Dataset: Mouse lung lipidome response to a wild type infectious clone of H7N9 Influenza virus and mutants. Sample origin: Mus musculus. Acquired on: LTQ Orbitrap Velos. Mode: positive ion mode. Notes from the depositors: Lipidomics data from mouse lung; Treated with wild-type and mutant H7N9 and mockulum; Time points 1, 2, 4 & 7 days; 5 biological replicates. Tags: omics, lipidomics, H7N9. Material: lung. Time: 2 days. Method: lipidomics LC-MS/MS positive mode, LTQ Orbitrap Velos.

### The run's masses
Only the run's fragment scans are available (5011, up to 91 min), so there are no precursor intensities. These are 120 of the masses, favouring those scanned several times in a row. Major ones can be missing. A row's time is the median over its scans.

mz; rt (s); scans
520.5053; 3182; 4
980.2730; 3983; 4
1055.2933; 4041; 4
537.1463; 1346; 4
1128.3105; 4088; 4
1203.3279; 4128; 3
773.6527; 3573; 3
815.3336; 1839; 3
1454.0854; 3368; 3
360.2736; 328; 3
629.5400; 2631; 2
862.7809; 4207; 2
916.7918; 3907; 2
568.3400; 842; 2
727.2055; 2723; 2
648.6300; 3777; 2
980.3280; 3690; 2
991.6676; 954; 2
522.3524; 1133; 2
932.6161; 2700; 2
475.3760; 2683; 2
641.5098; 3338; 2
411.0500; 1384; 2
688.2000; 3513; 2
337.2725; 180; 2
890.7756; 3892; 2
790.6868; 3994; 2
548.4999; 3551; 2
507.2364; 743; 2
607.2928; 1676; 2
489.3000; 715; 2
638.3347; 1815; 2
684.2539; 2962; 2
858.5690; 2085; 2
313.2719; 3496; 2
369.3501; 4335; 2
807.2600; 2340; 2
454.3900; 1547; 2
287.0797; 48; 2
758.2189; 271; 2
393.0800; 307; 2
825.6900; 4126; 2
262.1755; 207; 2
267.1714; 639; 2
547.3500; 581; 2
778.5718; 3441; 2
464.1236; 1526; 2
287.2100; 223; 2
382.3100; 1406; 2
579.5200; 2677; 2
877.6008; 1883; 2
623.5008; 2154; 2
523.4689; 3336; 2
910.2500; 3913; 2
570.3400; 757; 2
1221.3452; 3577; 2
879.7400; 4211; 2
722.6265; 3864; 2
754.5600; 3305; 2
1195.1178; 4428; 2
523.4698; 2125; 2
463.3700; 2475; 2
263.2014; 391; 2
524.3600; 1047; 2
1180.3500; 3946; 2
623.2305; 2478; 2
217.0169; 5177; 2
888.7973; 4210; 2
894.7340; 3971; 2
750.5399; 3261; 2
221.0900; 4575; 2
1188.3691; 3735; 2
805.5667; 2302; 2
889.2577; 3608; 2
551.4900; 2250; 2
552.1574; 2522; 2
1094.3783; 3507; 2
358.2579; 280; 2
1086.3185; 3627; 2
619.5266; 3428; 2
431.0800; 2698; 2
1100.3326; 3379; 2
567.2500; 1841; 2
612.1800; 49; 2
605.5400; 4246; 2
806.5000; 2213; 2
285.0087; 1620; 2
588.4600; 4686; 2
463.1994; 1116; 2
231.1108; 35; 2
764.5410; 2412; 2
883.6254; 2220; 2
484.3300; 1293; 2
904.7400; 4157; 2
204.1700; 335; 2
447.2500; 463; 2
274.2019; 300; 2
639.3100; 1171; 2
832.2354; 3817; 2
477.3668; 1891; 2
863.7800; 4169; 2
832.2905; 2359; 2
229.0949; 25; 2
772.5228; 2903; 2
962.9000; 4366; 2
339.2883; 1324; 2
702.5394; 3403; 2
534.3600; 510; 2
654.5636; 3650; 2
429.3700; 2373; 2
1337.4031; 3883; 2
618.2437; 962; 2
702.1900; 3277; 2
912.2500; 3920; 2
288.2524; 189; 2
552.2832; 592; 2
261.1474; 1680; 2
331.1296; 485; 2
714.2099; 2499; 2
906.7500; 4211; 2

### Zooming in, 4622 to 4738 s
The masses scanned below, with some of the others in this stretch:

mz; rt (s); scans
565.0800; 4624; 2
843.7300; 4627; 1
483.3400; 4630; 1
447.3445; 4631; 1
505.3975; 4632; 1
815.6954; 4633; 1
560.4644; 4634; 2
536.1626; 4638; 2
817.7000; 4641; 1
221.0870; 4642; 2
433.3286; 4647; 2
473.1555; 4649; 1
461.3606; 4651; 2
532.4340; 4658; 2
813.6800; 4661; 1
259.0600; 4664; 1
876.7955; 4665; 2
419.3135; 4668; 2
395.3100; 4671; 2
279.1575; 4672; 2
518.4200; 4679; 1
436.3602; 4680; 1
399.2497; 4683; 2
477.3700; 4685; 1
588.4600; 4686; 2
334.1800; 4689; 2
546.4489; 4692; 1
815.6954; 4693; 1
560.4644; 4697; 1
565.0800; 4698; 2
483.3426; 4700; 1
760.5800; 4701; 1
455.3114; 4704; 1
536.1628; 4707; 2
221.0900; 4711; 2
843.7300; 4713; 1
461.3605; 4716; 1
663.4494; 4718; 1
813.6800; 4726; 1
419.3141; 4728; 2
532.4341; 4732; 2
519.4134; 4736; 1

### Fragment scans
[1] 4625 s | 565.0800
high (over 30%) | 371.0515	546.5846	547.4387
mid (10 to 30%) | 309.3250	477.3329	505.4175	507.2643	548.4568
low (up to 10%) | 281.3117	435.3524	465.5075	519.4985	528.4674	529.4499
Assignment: Tentatively dTDP-D-glucose, Cc1cn(C2CC(O)C(COP(=O)(O)OP(=O)(O)OC3OC(CO)C(O)C(O)C3O)O2)c(=O)[nH]c1=O or a related isomer (C16H26N2O16P2, [M+H]+).

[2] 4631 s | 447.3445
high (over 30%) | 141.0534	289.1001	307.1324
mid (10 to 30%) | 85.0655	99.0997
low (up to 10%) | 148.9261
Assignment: Tentative composition C28H47O4+. Much of the strong signal is not assigned to this ion.

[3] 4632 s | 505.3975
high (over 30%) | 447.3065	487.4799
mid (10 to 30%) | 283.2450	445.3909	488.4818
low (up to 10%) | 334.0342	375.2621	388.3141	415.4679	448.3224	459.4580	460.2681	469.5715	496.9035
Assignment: Tentative composition C30H53N2O4+. A better scan would help confirm this. Much of the strong signal is not assigned to this ion.

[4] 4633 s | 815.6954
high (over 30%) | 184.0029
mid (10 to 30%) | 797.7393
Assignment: Tentative composition C47H96N2O6P+.

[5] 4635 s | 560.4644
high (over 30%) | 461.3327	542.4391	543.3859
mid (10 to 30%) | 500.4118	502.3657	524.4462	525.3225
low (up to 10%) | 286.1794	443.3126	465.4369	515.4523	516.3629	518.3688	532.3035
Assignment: Tentative composition C35H62NO4+. A better scan would help confirm this. Much of the strong signal is not assigned to this ion.

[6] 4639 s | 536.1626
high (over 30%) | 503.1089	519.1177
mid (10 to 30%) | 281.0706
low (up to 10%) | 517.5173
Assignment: Likely siloxane background ion. A better scan would help confirm this.

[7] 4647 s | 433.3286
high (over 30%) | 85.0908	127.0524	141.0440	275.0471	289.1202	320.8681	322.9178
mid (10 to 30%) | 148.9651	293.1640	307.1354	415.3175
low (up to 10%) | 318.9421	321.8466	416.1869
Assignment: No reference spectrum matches. No formula scored well. Mass differences fit H2O to 415.3175. Low-mass fragments fit 141.0440 C9H5N2+.

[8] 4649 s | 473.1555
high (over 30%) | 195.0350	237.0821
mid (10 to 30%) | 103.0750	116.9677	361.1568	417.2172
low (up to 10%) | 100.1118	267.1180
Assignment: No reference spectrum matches. No formula scored well. Low-mass fragments fit 103.0750 C5H11O2+, 100.1118 C6H14N+.

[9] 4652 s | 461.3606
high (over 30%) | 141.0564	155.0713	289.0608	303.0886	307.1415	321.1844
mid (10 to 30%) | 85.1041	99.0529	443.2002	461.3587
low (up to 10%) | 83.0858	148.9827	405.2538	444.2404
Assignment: Composition C29H49O4+; not identified further. A better scan would help confirm this. Much of the strong signal is not assigned to this ion.

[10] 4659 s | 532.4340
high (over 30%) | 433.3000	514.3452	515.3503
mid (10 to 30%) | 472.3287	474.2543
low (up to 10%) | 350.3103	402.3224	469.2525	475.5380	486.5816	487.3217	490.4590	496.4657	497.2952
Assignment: Tentative composition C33H58NO4+. A better scan would help confirm this. Much of the strong signal is not assigned to this ion.

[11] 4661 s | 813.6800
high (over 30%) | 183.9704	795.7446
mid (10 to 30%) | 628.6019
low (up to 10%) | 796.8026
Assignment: Tentative composition C47H94N2O6P+. A better scan would help confirm this. Much of the strong signal is not assigned to this ion.

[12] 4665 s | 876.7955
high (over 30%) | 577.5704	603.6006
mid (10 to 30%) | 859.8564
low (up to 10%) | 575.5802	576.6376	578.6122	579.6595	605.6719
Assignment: Tentative composition C55H106NO6+. A better scan would help confirm this. Much of the strong signal is not assigned to this ion.

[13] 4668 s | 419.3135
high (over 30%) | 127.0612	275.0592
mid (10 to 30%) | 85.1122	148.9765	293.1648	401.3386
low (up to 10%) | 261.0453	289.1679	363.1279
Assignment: Composition C26H43O4+; not identified further. A better scan would help confirm this. Much of the strong signal is not assigned to this ion.

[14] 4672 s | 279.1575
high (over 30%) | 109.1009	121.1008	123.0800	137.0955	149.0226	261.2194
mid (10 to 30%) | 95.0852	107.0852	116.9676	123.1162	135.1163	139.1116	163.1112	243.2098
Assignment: Ion C16H23O4+, likely [M+H]+ of C16H22O4; structure open. Class: Benzene and substituted derivatives.
Ranked candidates for C16H22O4 [M+H]+:
Dibutyl phthalate, CCCCOC(=O)c1ccccc1C(=O)OCCCC 26%
MEHP, CCCCC(CC)COC(=O)c1ccccc1C(=O)O 9%
Diisobutyl phthalate, CC(C)COC(=O)c1ccccc1C(=O)OCC(C)C 8%
Octyl hydrogen phthalate, CCCCCCCCOC(=O)c1ccccc1C(=O)O 4%
something else 53%
Annotated peaks:
95.0852 = C7H11+
107.0852 = C8H11+
109.1009 = C8H13+
121.1008 = C9H13+
123.0800 = C8H11O+
123.1162 = C9H15+
135.1163 = C10H15+
137.0955 = C9H13O+
139.1116 = C9H15O+
149.0226 = C8H5O3+
163.1112 = C11H15O+

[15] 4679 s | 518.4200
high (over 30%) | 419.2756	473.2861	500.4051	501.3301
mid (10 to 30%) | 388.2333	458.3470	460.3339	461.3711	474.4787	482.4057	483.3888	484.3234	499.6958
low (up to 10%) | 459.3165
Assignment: Tentative composition C32H56NO4+. A better scan would help confirm this.

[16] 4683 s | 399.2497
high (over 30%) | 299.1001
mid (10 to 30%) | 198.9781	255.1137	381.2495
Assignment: Composition C18H40O7P+; not identified further. A better scan would help confirm this. Much of the strong signal is not assigned to this ion.

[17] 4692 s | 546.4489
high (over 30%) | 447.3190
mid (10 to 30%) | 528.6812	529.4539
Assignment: Tentative composition C34H60NO4+. A better scan would help confirm this. Much of the strong signal is not assigned to this ion.

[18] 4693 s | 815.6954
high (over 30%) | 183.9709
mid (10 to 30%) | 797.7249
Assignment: Tentative composition C47H96N2O6P+. Much of the strong signal is not assigned to this ion.

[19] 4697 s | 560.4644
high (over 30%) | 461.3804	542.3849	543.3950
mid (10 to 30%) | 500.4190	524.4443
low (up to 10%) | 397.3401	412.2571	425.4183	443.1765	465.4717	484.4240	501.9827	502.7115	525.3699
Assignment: Tentative composition C35H62NO4+. A better scan would help confirm this.

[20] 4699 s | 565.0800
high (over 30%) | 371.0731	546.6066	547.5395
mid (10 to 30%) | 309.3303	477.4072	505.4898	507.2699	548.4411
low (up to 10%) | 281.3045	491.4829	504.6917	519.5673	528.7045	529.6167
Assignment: Tentative composition C16H27N2O16P2+.

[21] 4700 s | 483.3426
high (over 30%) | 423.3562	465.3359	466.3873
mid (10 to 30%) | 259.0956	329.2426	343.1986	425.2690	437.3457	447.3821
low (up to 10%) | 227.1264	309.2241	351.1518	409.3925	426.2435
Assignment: Composition C29H48NaO4+; not identified further. Another ion of the same compound would help confirm this.

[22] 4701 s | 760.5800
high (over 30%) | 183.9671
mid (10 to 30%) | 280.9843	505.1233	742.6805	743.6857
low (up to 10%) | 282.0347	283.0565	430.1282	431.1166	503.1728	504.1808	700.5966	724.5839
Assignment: Tentative composition C42H83NO8P+. A better scan would help confirm this. Much of the strong signal is not assigned to this ion.

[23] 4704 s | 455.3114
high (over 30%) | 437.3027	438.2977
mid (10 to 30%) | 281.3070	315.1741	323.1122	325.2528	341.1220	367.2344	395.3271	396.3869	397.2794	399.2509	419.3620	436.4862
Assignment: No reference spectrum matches. No formula scored well. Mass differences fit H2O to 437.3027, C4H8 to 399.2509.

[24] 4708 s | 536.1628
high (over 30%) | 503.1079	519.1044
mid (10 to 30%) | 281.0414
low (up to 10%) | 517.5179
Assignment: Likely siloxane background ion. A better scan would help confirm this.

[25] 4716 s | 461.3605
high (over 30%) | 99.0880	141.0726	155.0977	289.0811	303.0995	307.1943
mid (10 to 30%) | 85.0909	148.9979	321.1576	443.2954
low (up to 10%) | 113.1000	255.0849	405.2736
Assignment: Composition C29H49O4+; not identified further. A better scan would help confirm this. Much of the strong signal is not assigned to this ion.

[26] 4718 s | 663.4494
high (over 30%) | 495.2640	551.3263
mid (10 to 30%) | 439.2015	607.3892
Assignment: Likely Tris(2,4-di-tert-butylphenyl)phosphate, CC(C)(C)c1ccc(OP(=O)(Oc2ccc(C(C)(C)C)cc2C(C)(C)C)Oc2ccc(C(C)(C)C)cc2C(C)(C)C)c(C(C)(C)C)c1 (C42H63O4P, [M+H]+). Class: Organic phosphoric acids and derivatives.
Ranked candidates for C42H63O4P [M+H]+:
Tris(2,4-di-tert-butylphenyl)phosphate, CC(C)(C)c1ccc(OP(=O)(Oc2ccc(C(C)(C)C)cc2C(C)(C)C)Oc2ccc(C(C)(C)C)cc2C(C)(C)C)c(C(C)(C)C)c1 80%
tris(3,5-ditert-butylphenyl) phosphate, CC(C)(C)c1cc(OP(=O)(Oc2cc(C(C)(C)C)cc(C(C)(C)C)c2)Oc2cc(C(C)(C)C)cc(C(C)(C)C)c2)cc(C(C)(C)C)c1 4%
something else 16%
Annotated peaks:
439.2015 = C26H32O4P+
495.2640 = C30H40O4P+
551.3263 = C34H48O4P+
607.3892 = C38H56O4P+

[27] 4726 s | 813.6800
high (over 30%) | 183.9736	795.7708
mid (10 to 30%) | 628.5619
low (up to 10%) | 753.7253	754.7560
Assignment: Tentative composition C47H94N2O6P+. A better scan would help confirm this.

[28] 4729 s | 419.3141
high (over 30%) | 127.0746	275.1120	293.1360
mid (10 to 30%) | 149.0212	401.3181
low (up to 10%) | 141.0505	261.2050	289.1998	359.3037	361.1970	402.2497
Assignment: Tentative composition C26H43O4+. Much of the strong signal is not assigned to this ion.

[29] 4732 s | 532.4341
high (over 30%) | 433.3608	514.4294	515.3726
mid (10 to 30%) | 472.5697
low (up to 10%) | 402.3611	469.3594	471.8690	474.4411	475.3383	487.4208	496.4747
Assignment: Tentative composition C33H58NO4+. Much of the strong signal is not assigned to this ion.

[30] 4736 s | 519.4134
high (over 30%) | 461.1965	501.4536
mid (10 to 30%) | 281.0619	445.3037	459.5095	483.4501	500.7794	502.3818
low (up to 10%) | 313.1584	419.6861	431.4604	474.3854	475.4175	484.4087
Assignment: Tentative composition C31H55N2O4+. A better scan would help confirm this. Much of the strong signal is not assigned to this ion.

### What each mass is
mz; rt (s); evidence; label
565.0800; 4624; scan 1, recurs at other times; tentatively dTDP-D-glucose or an isomer, C16H26N2O16P2 [M+H]+ (perhaps background, or a peak's tail)
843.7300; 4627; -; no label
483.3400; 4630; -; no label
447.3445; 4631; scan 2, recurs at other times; tentatively C28H47O4+ (the spectrum may be mixed) (perhaps background, or a peak's tail)
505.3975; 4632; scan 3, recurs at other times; tentatively C30H53N2O4+ (the spectrum may be mixed) (perhaps background, or a peak's tail)
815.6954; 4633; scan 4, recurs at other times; tentatively C47H96N2O6P+ (perhaps background, or a peak's tail)
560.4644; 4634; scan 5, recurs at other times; tentatively C35H62NO4+ (the spectrum may be mixed) (perhaps background, or a peak's tail)
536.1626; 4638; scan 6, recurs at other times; probably a siloxane background ion (perhaps background, or a peak's tail)
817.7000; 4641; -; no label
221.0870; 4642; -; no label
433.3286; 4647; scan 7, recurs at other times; no label (perhaps background, or a peak's tail)
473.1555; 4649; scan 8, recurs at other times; no label (perhaps background, or a peak's tail)
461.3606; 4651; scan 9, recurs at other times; probably C29H49O4+ (the spectrum may be mixed) (perhaps background, or a peak's tail)
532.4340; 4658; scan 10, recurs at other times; tentatively C33H58NO4+ (the spectrum may be mixed) (perhaps background, or a peak's tail)
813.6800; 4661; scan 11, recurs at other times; tentatively C47H94N2O6P+ (the spectrum may be mixed) (perhaps background, or a peak's tail)
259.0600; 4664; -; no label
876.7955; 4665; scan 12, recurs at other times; tentatively C55H106NO6+ (the spectrum may be mixed) (perhaps background, or a peak's tail)
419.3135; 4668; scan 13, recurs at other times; probably C26H43O4+ (the spectrum may be mixed) (perhaps background, or a peak's tail)
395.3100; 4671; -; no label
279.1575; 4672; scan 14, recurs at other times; probably C16H22O4 [M+H]+ (perhaps background, or a peak's tail)
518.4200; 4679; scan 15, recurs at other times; tentatively C32H56NO4+ (perhaps background, or a peak's tail)
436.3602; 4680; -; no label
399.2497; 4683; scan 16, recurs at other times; probably C18H40O7P+ (the spectrum may be mixed) (perhaps background, or a peak's tail)
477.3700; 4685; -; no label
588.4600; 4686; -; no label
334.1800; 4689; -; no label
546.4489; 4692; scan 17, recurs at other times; tentatively C34H60NO4+ (the spectrum may be mixed) (perhaps background, or a peak's tail)
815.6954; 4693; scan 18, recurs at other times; tentatively C47H96N2O6P+ (the spectrum may be mixed) (perhaps background, or a peak's tail)
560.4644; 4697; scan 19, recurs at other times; tentatively C35H62NO4+ (perhaps background, or a peak's tail)
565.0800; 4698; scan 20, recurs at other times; tentatively C16H27N2O16P2+ (perhaps background, or a peak's tail)
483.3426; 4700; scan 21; probably C29H48NaO4+
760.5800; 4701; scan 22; tentatively C42H83NO8P+ (the spectrum may be mixed)
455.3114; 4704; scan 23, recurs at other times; no label (perhaps background, or a peak's tail)
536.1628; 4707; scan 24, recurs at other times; probably a siloxane background ion (perhaps background, or a peak's tail)
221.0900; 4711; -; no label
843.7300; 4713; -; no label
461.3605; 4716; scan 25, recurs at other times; probably C29H49O4+ (the spectrum may be mixed) (perhaps background, or a peak's tail)
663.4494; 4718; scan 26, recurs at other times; likely Tris(2,4-di-tert-butylphenyl)phosphate, C42H63O4P [M+H]+, usually a lab contaminant (perhaps background, or a peak's tail)
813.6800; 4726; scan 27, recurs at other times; tentatively C47H94N2O6P+ (perhaps background, or a peak's tail)
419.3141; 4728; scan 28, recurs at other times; tentatively C26H43O4+ (the spectrum may be mixed) (perhaps background, or a peak's tail)
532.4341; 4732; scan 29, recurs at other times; tentatively C33H58NO4+ (the spectrum may be mixed) (perhaps background, or a peak's tail)
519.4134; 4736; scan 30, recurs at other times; tentatively C31H55N2O4+ (the spectrum may be mixed) (perhaps background, or a peak's tail)